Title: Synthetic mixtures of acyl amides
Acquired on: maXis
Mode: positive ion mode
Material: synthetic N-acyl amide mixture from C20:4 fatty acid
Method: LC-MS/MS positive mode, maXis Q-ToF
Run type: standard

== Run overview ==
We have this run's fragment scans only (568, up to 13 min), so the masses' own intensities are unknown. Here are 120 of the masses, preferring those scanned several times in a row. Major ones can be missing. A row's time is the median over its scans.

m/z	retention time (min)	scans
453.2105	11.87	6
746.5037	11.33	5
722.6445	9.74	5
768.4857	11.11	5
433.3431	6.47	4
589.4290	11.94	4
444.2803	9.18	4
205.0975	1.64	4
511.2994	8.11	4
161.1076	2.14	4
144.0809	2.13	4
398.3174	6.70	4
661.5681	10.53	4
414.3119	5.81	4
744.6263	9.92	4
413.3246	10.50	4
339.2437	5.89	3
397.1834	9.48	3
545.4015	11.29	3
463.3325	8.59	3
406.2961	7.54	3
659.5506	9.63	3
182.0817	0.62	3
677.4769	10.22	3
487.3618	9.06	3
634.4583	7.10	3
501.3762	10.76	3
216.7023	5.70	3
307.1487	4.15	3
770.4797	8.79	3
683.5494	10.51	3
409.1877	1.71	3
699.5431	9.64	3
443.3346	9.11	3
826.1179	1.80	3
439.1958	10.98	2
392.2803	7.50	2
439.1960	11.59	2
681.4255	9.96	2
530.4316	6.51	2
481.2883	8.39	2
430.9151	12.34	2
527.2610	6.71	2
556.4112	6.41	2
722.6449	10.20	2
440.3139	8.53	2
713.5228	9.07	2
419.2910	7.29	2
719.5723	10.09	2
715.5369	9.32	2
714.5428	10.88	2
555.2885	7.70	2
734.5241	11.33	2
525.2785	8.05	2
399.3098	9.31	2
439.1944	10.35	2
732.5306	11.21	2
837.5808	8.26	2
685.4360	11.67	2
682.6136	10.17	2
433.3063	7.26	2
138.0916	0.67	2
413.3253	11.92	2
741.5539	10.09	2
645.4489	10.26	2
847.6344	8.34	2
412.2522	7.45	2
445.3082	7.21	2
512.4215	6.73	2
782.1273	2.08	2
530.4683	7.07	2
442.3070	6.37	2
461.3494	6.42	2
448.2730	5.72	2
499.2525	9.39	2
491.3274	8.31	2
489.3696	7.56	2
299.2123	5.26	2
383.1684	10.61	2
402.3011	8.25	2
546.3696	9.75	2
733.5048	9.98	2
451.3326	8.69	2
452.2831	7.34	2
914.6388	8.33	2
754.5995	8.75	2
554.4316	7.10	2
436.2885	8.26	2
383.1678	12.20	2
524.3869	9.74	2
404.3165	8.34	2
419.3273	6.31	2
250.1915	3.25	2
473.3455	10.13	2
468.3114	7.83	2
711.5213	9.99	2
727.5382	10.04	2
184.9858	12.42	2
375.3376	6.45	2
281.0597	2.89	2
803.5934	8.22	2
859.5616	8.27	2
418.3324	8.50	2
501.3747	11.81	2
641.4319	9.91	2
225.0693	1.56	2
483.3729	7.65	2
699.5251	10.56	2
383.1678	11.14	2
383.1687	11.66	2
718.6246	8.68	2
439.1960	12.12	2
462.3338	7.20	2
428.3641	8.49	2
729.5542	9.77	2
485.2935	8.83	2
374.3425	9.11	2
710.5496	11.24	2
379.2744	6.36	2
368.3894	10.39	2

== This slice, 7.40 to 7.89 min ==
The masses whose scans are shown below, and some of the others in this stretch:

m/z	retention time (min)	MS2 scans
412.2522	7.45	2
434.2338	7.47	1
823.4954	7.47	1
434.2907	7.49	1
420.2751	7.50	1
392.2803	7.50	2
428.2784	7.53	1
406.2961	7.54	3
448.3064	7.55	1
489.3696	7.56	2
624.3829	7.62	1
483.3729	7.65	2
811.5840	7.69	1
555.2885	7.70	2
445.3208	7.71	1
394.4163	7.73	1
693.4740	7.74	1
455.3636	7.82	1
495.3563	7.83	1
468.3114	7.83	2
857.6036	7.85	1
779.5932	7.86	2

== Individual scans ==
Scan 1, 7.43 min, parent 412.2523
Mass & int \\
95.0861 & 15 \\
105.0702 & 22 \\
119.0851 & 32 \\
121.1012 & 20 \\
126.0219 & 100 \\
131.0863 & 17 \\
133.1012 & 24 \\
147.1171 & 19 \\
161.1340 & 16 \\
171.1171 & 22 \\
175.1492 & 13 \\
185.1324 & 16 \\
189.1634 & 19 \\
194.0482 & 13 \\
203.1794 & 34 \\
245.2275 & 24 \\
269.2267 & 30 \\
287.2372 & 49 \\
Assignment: Lipid FA 20:4 amide of taurine (C22H37NO4S, [M+H]+), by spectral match. (N-acyl amide).
Peaks:
- m/z 95.0861 C7H11+
- m/z 105.0702 C8H9+
- m/z 119.0851 C9H11+
- m/z 121.1012 C9H13+
- m/z 126.0219 C2H8NO3S+
- m/z 131.0863 C10H11+
- m/z 133.1012 C10H13+
- m/z 147.1171 C11H15+
- m/z 171.1171 C13H15+
- m/z 175.1492 C13H19+
- m/z 185.1324 C14H17+
- m/z 189.1634 C14H21+
- m/z 194.0482 C6H12NO4S+
- m/z 203.1794 C15H23+
- m/z 245.2275 C18H29+
- m/z 269.2267 C20H29+
- m/z 287.2372 C20H31O+

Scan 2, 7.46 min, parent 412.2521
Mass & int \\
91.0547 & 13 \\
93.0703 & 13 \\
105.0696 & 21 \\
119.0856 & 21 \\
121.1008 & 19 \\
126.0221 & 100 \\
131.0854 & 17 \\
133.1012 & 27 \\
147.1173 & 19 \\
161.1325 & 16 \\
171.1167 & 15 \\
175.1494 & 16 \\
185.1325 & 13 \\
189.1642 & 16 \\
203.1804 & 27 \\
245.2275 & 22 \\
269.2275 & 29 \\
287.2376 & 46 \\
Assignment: C22H37NO4S, seen as [M+H]+: FA 20:4 amide of taurine. The chain is known only by its carbons and double bonds. Belongs to N-acyl amide.
Peaks:
- m/z 91.0547 C7H7+
- m/z 93.0703 C7H9+
- m/z 105.0696 C8H9+
- m/z 119.0856 C9H11+
- m/z 121.1008 C9H13+
- m/z 126.0221 C2H8NO3S+
- m/z 131.0854 C10H11+
- m/z 133.1012 C10H13+
- m/z 147.1173 C11H15+
- m/z 161.1325 C12H17+
- m/z 171.1167 C13H15+
- m/z 185.1325 C14H17+
- m/z 189.1642 C14H21+
- m/z 203.1804 C15H23+
- m/z 245.2275 C18H29+
- m/z 269.2275 C20H29+
- m/z 287.2376 C20H31O+

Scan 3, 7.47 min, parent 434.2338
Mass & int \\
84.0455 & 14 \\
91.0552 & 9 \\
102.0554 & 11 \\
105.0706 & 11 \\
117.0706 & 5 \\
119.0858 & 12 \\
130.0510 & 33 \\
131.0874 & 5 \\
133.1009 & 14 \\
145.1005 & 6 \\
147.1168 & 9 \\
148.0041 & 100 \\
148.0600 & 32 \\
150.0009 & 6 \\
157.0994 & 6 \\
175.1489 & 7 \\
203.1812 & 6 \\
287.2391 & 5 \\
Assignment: Appears at about the same time as scan 1, and the two masses fit one molecule, C22H37NO4S, as [M+H]+ there and [M+Na]+ here. A weak lead: FA 20:4 amide of taurine, C22H37NO4S, [M+Na]+. This ion alone may not settle the call. (p = 0.63).
Peaks:
- m/z 91.0552 C7H7+
- m/z 102.0554 C4H8NO2+
- m/z 105.0706 C8H9+
- m/z 117.0706 C9H9+
- m/z 119.0858 C9H11+
- m/z 133.1009 C10H13+
- m/z 145.1005 C11H13+
- m/z 147.1168 C11H15+
- m/z 148.0600 C5H10NO4+
- m/z 150.0009 C7H4NOS+
- m/z 175.1489 C13H19+

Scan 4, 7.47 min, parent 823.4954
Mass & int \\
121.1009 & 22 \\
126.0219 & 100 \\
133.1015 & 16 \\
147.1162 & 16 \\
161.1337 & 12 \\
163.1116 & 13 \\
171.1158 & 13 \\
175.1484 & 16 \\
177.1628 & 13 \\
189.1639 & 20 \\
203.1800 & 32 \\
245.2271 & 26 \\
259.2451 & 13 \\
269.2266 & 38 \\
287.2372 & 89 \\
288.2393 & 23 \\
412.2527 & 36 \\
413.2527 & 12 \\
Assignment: Comes out with scan 1, and together they fit one molecule, C22H37NO4S, as [M+H]+ there and [2M+H]+ here. A weak lead: FA 20:4 amide of taurine, C22H37NO4S, [2M+H]+. This ion alone may not settle the call. (p = 0.54).
Peaks:
- m/z 121.1009 C9H13+
- m/z 126.0219 C2H8NO3S+
- m/z 133.1015 C10H13+
- m/z 147.1162 C11H15+
- m/z 163.1116 C11H15O+
- m/z 175.1484 C13H19+
- m/z 189.1639 C14H21+
- m/z 203.1800 C15H23+
- m/z 245.2271 C18H29+
- m/z 259.2451 C16H35S+
- m/z 269.2266 C20H29+
- m/z 287.2372 C20H31O+
- m/z 412.2527 C22H38NO4S+

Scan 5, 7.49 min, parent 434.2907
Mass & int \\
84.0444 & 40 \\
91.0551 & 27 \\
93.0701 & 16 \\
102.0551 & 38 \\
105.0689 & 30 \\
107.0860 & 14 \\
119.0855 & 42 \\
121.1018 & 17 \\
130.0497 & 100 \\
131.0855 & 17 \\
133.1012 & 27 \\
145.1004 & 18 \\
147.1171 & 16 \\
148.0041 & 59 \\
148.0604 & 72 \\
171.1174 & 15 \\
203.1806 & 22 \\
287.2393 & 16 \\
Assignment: Probably FA 20:4 amide of glutamic acid, C25H39NO5, as [M+H]+. (p = 0.78).
Peaks:
- m/z 84.0444 C4H6NO+
- m/z 91.0551 C7H7+
- m/z 93.0701 C7H9+
- m/z 102.0551 C4H8NO2+
- m/z 107.0860 C8H11+
- m/z 119.0855 C9H11+
- m/z 121.1018 C9H13+
- m/z 130.0497 C5H8NO3+
- m/z 131.0855 C10H11+
- m/z 133.1012 C10H13+
- m/z 145.1004 C11H13+
- m/z 147.1171 C11H15+
- m/z 148.0604 C5H10NO4+
- m/z 171.1174 C13H15+
- m/z 203.1806 C15H23+

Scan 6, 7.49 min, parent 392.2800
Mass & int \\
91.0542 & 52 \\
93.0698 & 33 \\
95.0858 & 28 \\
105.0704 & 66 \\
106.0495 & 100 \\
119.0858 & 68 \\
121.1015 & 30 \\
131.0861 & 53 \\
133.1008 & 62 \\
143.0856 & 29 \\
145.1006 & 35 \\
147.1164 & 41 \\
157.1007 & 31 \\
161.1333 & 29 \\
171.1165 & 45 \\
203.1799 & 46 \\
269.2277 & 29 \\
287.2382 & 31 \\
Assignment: Likely formula C23H37NO4 ([M+H]+, ion C23H38NO4+). (p = 0.97). Likely class: Carboxylic acids and derivatives.
Peaks:
- m/z 91.0542 C7H7+
- m/z 93.0698 C7H9+
- m/z 95.0858 C7H11+
- m/z 105.0704 C8H9+
- m/z 106.0495 C3H8NO3+
- m/z 119.0858 C9H11+
- m/z 121.1015 C9H13+
- m/z 131.0861 C10H11+
- m/z 133.1008 C10H13+
- m/z 143.0856 C11H11+
- m/z 145.1006 C11H13+
- m/z 147.1164 C11H15+
- m/z 157.1007 C12H13+
- m/z 161.1333 C12H17+
- m/z 171.1165 C13H15+
- m/z 203.1799 C15H23+
- m/z 269.2277 C20H29+
- m/z 287.2382 C20H31O+

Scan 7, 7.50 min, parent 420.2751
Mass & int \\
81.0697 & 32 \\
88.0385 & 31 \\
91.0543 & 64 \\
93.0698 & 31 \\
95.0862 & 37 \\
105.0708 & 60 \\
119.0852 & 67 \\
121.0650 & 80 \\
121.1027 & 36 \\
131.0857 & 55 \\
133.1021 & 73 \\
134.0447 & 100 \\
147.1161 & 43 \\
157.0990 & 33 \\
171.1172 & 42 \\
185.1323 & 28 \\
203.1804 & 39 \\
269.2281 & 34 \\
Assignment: [M+H]+ of FA 20:4 amide of aspartic acid, C24H37NO5; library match, given at the level the spectrum supports. The chain is known only by its carbons and double bonds. Compound class: N-acyl amide.
Peaks:
- m/z 81.0697 C6H9+
- m/z 88.0385 C3H6NO2+
- m/z 91.0543 C7H7+
- m/z 93.0698 C7H9+
- m/z 95.0862 C7H11+
- m/z 105.0708 C8H9+
- m/z 119.0852 C9H11+
- m/z 121.0650 C8H9O+
- m/z 131.0857 C10H11+
- m/z 133.1021 C10H13+
- m/z 134.0447 C4H8NO4+
- m/z 147.1161 C11H15+
- m/z 171.1172 C13H15+
- m/z 185.1323 C14H17+
- m/z 203.1804 C15H23+

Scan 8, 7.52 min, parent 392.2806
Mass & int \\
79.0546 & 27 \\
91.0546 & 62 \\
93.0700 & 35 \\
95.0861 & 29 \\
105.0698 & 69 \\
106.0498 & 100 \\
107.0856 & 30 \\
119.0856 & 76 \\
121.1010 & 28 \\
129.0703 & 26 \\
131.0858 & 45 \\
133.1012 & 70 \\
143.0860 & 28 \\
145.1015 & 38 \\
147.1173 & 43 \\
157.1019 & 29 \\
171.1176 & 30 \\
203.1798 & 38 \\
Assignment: Likely formula C23H37NO4 ([M+H]+, ion C23H38NO4+). (p = 0.97). Likely class: Carboxylic acids and derivatives.
Peaks:
- m/z 79.0546 C6H7+
- m/z 91.0546 C7H7+
- m/z 93.0700 C7H9+
- m/z 95.0861 C7H11+
- m/z 105.0698 C8H9+
- m/z 106.0498 C3H8NO3+
- m/z 107.0856 C8H11+
- m/z 119.0856 C9H11+
- m/z 121.1010 C9H13+
- m/z 129.0703 C10H9+
- m/z 131.0858 C10H11+
- m/z 133.1012 C10H13+
- m/z 143.0860 C11H11+
- m/z 145.1015 C11H13+
- m/z 147.1173 C11H15+
- m/z 157.1019 C12H13+
- m/z 171.1176 C13H15+
- m/z 203.1798 C15H23+

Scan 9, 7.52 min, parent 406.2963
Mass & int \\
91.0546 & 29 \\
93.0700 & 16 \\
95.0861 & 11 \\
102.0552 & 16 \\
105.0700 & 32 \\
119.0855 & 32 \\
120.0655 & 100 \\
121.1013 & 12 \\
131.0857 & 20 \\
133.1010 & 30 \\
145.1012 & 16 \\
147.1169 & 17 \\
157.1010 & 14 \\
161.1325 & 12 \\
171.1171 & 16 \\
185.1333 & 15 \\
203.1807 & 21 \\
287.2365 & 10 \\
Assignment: A weak lead: FA 20:4 amide of threonine, C24H39NO4, [M+H]+. (p = 0.61).
Peaks:
- m/z 91.0546 C7H7+
- m/z 93.0700 C7H9+
- m/z 95.0861 C7H11+
- m/z 102.0552 C4H8NO2+
- m/z 105.0700 C8H9+
- m/z 119.0855 C9H11+
- m/z 120.0655 C4H10NO3+
- m/z 121.1013 C9H13+
- m/z 131.0857 C10H11+
- m/z 133.1010 C10H13+
- m/z 145.1012 C11H13+
- m/z 147.1169 C11H15+
- m/z 157.1010 C12H13+
- m/z 161.1325 C12H17+
- m/z 171.1171 C13H15+
- m/z 185.1333 C14H17+
- m/z 287.2365 C20H31O+

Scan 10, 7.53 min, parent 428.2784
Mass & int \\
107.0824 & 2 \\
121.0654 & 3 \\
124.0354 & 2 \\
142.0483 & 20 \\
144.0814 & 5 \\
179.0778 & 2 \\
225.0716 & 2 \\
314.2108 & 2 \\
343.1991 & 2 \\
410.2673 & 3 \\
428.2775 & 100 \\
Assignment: Comes out with scan 9, and together they fit one molecule, C24H39NO4, as [M+H]+ there and [M+Na]+ here. That would make the ion C24H39NNaO4+.
Ranked candidates for C24H39NO4 [M+Na]+:
- 6% n-arachidonoyl-3-hydroxy-gamma-aminobutyric acid, CCCCCC=CCC=CCC=CCC=CCCCC(=O)NCC(O)CC(=O)O
- 94% something else
Peaks:
- m/z 121.0654 C8H9O+
- m/z 142.0483 C4H9NNaO3+
- m/z 314.2108 C20H28NO2+
- m/z 410.2673 C24H37NNaO3+
- m/z 428.2775 C24H39NNaO4+ (precursor)

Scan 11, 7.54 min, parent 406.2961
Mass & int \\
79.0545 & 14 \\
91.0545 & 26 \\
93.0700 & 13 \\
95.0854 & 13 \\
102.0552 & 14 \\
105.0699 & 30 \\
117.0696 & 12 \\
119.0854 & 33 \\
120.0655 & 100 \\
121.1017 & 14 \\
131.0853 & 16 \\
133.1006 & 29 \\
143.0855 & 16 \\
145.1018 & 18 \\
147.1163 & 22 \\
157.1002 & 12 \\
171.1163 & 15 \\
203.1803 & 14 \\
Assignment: A weak lead: FA 20:4 amide of threonine, C24H39NO4, [M+H]+. (p = 0.61).
Peaks:
- m/z 79.0545 C6H7+
- m/z 91.0545 C7H7+
- m/z 93.0700 C7H9+
- m/z 95.0854 C7H11+
- m/z 102.0552 C4H8NO2+
- m/z 105.0699 C8H9+
- m/z 117.0696 C9H9+
- m/z 119.0854 C9H11+
- m/z 120.0655 C4H10NO3+
- m/z 121.1017 C9H13+
- m/z 131.0853 C10H11+
- m/z 133.1006 C10H13+
- m/z 143.0855 C11H11+
- m/z 145.1018 C11H13+
- m/z 147.1163 C11H15+
- m/z 171.1163 C13H15+
- m/z 203.1803 C15H23+

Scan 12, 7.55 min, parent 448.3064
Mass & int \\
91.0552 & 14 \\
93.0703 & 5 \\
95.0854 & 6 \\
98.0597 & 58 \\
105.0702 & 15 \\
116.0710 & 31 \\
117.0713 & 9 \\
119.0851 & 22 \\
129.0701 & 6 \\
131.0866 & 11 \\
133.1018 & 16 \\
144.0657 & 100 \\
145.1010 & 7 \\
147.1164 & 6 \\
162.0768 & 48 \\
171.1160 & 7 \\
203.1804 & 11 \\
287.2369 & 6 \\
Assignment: Lipid FA 20:4 amide of aminoadipate (C26H41NO5, [M+H]+), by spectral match. The chain is known only by its carbons and double bonds. Compound class: N-acyl amide.
Peaks:
- m/z 91.0552 C7H7+
- m/z 93.0703 C7H9+
- m/z 95.0854 C7H11+
- m/z 98.0597 C5H8NO+
- m/z 105.0702 C8H9+
- m/z 116.0710 C5H10NO2+
- m/z 119.0851 C9H11+
- m/z 129.0701 C10H9+
- m/z 131.0866 C10H11+
- m/z 133.1018 C10H13+
- m/z 145.1010 C11H13+
- m/z 147.1164 C11H15+
- m/z 162.0768 C6H12NO4+
- m/z 203.1804 C15H23+
- m/z 287.2369 C20H31O+

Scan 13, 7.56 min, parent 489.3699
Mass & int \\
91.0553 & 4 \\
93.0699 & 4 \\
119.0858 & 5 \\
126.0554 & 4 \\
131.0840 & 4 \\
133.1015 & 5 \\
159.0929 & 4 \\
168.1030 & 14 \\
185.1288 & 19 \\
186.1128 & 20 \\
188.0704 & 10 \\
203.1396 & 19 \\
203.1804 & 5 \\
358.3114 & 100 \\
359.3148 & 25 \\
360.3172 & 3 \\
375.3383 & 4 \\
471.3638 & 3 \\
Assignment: Likely formula C29H48N2O4 ([M+H]+, ion C29H49N2O4+). (p = 0.90). Likely class: Fatty Acyls.
Ranked candidates for C29H48N2O4 [M+H]+:
- 16% CCCCCC=CCC=CCC=CCC=CCCCC(=O)NCCCCNC(=O)CCCC(=O)O (in silico)
- 84% something else
Peaks:
- m/z 91.0553 C7H7+
- m/z 119.0858 C9H11+
- m/z 133.1015 C10H13+
- m/z 168.1030 C9H14NO2+
- m/z 185.1288 C9H17N2O2+
- m/z 186.1128 C9H16NO3+
- m/z 188.0704 C11H10NO2+
- m/z 203.1396 C9H19N2O3+
- m/z 203.1804 C15H23+
- m/z 358.3114 C24H40NO+

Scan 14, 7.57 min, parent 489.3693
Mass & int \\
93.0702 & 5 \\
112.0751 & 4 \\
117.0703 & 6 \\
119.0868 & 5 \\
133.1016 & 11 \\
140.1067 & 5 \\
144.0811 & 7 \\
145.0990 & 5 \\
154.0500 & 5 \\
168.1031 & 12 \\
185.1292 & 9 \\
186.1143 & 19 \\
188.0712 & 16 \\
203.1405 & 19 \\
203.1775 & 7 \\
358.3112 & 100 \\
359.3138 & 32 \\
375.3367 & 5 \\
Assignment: Likely formula C29H48N2O4 ([M+H]+, ion C29H49N2O4+). (p = 0.89). Likely class: Fatty Acyls.
Ranked candidates for C29H48N2O4 [M+H]+:
- 16% CCCCCC=CCC=CCC=CCC=CCCCC(=O)NCCCCNC(=O)CCCC(=O)O (in silico)
- 84% something else
Peaks:
- m/z 93.0702 C7H9+
- m/z 112.0751 C6H10NO+
- m/z 117.0703 C9H9+
- m/z 133.1016 C10H13+
- m/z 140.1067 C8H14NO+
- m/z 154.0500 C7H8NO3+
- m/z 168.1031 C9H14NO2+
- m/z 185.1292 C9H17N2O2+
- m/z 188.0712 C11H10NO2+
- m/z 358.3112 C24H40NO+
- m/z 375.3367 C24H43N2O+

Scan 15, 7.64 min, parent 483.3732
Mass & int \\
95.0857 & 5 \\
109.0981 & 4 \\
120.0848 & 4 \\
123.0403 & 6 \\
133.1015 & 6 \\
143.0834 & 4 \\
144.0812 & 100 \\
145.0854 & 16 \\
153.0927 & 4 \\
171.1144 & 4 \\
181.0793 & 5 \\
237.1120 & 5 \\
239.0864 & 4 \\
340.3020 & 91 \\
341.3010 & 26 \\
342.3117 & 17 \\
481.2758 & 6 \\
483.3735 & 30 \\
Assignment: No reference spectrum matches. No confident formula. By mass alone: 133.1015 C10H13+.

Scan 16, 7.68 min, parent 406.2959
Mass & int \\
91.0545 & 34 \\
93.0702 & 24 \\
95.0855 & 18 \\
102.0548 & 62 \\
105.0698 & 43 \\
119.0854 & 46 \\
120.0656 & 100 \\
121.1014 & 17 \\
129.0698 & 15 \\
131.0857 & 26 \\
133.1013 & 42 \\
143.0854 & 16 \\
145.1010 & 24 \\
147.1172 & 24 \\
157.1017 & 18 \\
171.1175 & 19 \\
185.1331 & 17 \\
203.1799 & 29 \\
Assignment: Ion formula C24H40NO4+; adduct and structure open. (p = 1.00). Likely class: Carboxylic acids and derivatives.
Peaks:
- m/z 91.0545 C7H7+
- m/z 93.0702 C7H9+
- m/z 95.0855 C7H11+
- m/z 102.0548 C4H8NO2+
- m/z 105.0698 C8H9+
- m/z 119.0854 C9H11+
- m/z 120.0656 C4H10NO3+
- m/z 121.1014 C9H13+
- m/z 129.0698 C10H9+
- m/z 131.0857 C10H11+
- m/z 133.1013 C10H13+
- m/z 143.0854 C11H11+
- m/z 145.1010 C11H13+
- m/z 147.1172 C11H15+
- m/z 157.1017 C12H13+
- m/z 171.1175 C13H15+
- m/z 185.1331 C14H17+
- m/z 203.1799 C15H23+

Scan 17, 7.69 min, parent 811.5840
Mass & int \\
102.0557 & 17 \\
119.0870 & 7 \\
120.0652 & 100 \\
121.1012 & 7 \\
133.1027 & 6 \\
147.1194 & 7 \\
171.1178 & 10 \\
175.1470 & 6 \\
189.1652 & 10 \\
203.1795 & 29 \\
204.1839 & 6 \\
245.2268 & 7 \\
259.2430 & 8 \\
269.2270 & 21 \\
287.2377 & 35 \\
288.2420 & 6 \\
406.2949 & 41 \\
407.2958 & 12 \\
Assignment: A weak lead: FA 20:4 amide of threonine, C24H39NO4, [2M+H]+. This ion alone may not settle the call. (p = 0.52).
Peaks:
- m/z 102.0557 C4H8NO2+
- m/z 120.0652 C4H10NO3+
- m/z 121.1012 C9H13+
- m/z 171.1178 C13H15+
- m/z 203.1795 C15H23+
- m/z 245.2268 C18H29+
- m/z 259.2430 C19H31+
- m/z 269.2270 C20H29+
- m/z 287.2377 C20H31O+
- m/z 406.2949 C24H40NO4+

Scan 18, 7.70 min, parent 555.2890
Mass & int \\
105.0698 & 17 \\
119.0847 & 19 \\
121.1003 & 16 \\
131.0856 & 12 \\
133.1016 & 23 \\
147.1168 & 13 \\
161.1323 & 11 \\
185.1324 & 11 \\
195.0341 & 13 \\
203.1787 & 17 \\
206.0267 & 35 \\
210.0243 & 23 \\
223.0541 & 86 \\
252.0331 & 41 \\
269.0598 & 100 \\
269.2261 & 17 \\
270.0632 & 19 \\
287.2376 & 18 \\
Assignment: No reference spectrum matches. No confident formula. By mass alone: 161.1323 C12H17+, 147.1168 C11H15+, 133.1016 C10H13+, 131.0856 C10H11+, 105.0698 C8H9+.

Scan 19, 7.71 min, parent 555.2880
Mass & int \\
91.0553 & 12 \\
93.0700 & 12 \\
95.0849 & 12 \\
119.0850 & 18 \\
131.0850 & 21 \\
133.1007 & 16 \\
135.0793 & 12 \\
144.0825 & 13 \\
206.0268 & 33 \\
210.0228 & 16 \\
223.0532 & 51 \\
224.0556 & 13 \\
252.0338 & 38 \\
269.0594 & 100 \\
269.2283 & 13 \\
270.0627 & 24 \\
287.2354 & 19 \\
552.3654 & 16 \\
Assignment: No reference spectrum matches. No confident formula. By mass alone: 93.0700 C7H9+.

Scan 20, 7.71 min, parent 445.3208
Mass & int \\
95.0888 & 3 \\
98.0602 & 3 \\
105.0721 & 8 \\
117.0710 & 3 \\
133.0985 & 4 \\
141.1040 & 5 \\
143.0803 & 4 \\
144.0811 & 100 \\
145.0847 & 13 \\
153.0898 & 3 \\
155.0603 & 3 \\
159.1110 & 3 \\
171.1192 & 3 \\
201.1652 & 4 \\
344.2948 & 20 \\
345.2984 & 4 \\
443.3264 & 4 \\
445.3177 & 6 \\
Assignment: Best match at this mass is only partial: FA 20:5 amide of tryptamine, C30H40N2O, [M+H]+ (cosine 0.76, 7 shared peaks). No confident formula.

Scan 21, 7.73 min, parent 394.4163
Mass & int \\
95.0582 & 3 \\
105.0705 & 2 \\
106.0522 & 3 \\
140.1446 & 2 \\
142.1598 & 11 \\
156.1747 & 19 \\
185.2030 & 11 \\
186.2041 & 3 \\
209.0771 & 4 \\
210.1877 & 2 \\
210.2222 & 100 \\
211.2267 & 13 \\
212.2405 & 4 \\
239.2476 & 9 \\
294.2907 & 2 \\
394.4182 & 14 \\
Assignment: Likely formula C25H51N3 ([M+H]+, ion C25H52N3+). (p = 0.78).
Peaks:
- m/z 142.1598 C9H20N+
- m/z 156.1747 C10H22N+
- m/z 210.2222 C14H28N+
- m/z 239.2476 C15H31N2+
- m/z 394.4182 C25H52N3+ (precursor)

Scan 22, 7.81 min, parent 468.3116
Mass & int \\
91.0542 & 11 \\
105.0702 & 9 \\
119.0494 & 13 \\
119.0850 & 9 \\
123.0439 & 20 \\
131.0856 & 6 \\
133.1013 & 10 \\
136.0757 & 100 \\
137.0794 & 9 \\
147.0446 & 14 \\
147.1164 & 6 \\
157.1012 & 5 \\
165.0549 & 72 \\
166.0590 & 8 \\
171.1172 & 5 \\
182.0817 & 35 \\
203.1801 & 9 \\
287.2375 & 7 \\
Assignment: Lipid FA 20:4 amide of tyrosine (C29H41NO4, [M+H]+), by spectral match. The chain is known only by its carbons and double bonds. Compound class: N-acyl amide.
Peaks:
- m/z 91.0542 C7H7+
- m/z 105.0702 C8H9+
- m/z 119.0494 C8H7O+
- m/z 119.0850 C9H11+
- m/z 123.0439 C7H7O2+
- m/z 131.0856 C10H11+
- m/z 133.1013 C10H13+
- m/z 136.0757 C8H10NO+
- m/z 147.0446 C9H7O2+
- m/z 147.1164 C11H15+
- m/z 157.1012 C12H13+
- m/z 165.0549 C9H9O3+
- m/z 171.1172 C13H15+
- m/z 182.0817 C9H12NO3+
- m/z 203.1801 C15H23+
- m/z 287.2375 C20H31O+

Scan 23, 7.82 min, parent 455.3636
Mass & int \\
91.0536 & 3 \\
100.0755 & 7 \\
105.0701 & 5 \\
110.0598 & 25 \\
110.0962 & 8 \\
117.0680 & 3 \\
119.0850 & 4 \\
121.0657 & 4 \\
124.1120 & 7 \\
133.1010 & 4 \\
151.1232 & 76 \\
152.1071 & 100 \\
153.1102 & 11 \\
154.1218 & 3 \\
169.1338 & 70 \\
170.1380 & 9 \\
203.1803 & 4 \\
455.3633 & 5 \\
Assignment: Best ion formula, uncertain: C29H47N2O2+. A better scan would help confirm this. (p = 0.65).
Peaks:
- m/z 100.0755 C5H10NO+
- m/z 105.0701 C8H9+
- m/z 110.0598 C6H8NO+
- m/z 110.0962 C7H12N+
- m/z 121.0657 C8H9O+
- m/z 124.1120 C8H14N+
- m/z 133.1010 C10H13+
- m/z 151.1232 C9H15N2+
- m/z 152.1071 C9H14NO+
- m/z 169.1338 C9H17N2O+
- m/z 455.3633 C29H47N2O2+ (precursor)

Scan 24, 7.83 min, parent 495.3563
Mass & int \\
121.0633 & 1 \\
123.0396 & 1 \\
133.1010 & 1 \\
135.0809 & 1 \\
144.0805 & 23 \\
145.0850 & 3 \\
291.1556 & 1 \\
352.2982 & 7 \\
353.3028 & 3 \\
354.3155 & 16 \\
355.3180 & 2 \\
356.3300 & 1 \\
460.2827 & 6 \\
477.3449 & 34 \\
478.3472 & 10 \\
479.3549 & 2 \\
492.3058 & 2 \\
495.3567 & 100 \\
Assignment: Best ion formula, uncertain: C29H48N2NaO3+. This ion alone may not settle the call. (p = 0.61).
Peaks:
- m/z 352.2982 C23H39NNa+
- m/z 354.3155 C25H40N+
- m/z 477.3449 C29H46N2NaO2+
- m/z 495.3567 C29H48N2NaO3+ (precursor)

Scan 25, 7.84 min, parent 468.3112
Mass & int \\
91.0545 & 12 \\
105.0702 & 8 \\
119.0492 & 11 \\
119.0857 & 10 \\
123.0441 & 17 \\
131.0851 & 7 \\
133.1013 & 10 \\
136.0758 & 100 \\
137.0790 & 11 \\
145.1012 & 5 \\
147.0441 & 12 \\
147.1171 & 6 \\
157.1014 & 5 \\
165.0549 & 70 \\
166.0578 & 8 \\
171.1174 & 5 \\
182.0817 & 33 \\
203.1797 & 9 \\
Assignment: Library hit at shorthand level: FA 20:4 amide of tyrosine | C29H41NO4 | [M+H]+. Class: N-acyl amide.
Peaks:
- m/z 91.0545 C7H7+
- m/z 105.0702 C8H9+
- m/z 119.0492 C8H7O+
- m/z 119.0857 C9H11+
- m/z 123.0441 C7H7O2+
- m/z 131.0851 C10H11+
- m/z 133.1013 C10H13+
- m/z 136.0758 C8H10NO+
- m/z 145.1012 C11H13+
- m/z 147.0441 C9H7O2+
- m/z 147.1171 C11H15+
- m/z 157.1014 C12H13+
- m/z 165.0549 C9H9O3+
- m/z 171.1174 C13H15+
- m/z 182.0817 C9H12NO3+
- m/z 203.1797 C15H23+

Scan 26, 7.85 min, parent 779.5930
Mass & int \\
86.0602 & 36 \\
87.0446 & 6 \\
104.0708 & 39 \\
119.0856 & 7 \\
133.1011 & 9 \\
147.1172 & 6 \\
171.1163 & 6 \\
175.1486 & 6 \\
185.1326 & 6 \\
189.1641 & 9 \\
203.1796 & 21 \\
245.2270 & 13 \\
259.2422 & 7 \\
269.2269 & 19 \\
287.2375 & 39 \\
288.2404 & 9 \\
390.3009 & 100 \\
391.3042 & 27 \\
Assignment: Possibly a dimer of the ion at 390.3009. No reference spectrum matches. No confident formula. By mass alone: 147.1172 C11H15+, 133.1011 C10H13+, 119.0856 C9H11+, 104.0708 C4H10NO2+, 87.0446 C4H7O2+, 86.0602 C4H8NO+.

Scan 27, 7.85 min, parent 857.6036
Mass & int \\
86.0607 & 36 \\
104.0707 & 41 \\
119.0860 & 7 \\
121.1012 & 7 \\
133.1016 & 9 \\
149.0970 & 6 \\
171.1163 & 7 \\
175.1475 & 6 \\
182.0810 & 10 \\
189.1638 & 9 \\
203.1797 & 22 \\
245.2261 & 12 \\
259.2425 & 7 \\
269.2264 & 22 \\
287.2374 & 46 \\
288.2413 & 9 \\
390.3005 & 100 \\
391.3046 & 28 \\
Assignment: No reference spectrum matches. No confident formula. By mass alone: 133.1016 C10H13+, 121.1012 C9H13+, 119.0860 C9H11+, 104.0707 C4H10NO2+, 86.0607 C4H8NO+.

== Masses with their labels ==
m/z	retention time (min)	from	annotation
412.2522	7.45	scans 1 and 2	putatively FA 20:4 amide of taurine, C22H37NO4S [M+H]+
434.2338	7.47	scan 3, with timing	probably [M+Na]+ of the molecule that gives 412.2522 (putatively FA 20:4 amide of taurine)
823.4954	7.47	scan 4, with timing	probably [2M+H]+ of the molecule that gives 412.2522 (putatively FA 20:4 amide of taurine)
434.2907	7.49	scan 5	likely FA 20:4 amide of glutamic acid, C25H39NO5 [M+H]+
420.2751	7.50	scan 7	putatively FA 20:4 amide of aspartic acid, C24H37NO5 [M+H]+
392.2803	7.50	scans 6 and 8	probably C23H37NO4 [M+H]+
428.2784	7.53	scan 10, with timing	probably [M+Na]+ of the molecule that gives 406.2961 (tentatively FA 20:4 amide of threonine)
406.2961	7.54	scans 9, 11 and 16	tentatively FA 20:4 amide of threonine, C24H39NO4 [M+H]+
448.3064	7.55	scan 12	putatively FA 20:4 amide of aminoadipate, C26H41NO5 [M+H]+
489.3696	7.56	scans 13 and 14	probably C29H48N2O4 [M+H]+
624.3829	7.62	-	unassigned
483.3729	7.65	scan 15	unassigned
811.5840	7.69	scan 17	tentatively FA 20:4 amide of threonine, C24H39NO4 [2M+H]+
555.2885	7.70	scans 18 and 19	unassigned
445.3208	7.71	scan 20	unassigned
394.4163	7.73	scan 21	probably C25H51N3 [M+H]+
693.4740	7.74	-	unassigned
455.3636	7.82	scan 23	tentatively C29H47N2O2+
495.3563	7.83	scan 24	tentatively C29H48N2NaO3+
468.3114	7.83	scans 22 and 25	putatively FA 20:4 amide of tyrosine, C29H41NO4 [M+H]+
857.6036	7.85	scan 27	unassigned
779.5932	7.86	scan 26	unassigned

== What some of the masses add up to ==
- At 7.45 min, 3 masses probably come from one molecule, putatively FA 20:4 amide of taurine (C22H37NO4S): 412.2522 [M+H]+, 434.2338 [M+Na]+ and 823.4954 [2M+H]+.
- At 7.54 min, 2 masses probably come from one molecule, tentatively FA 20:4 amide of threonine (C24H39NO4): 406.2961 [M+H]+ and 428.2784 [M+Na]+.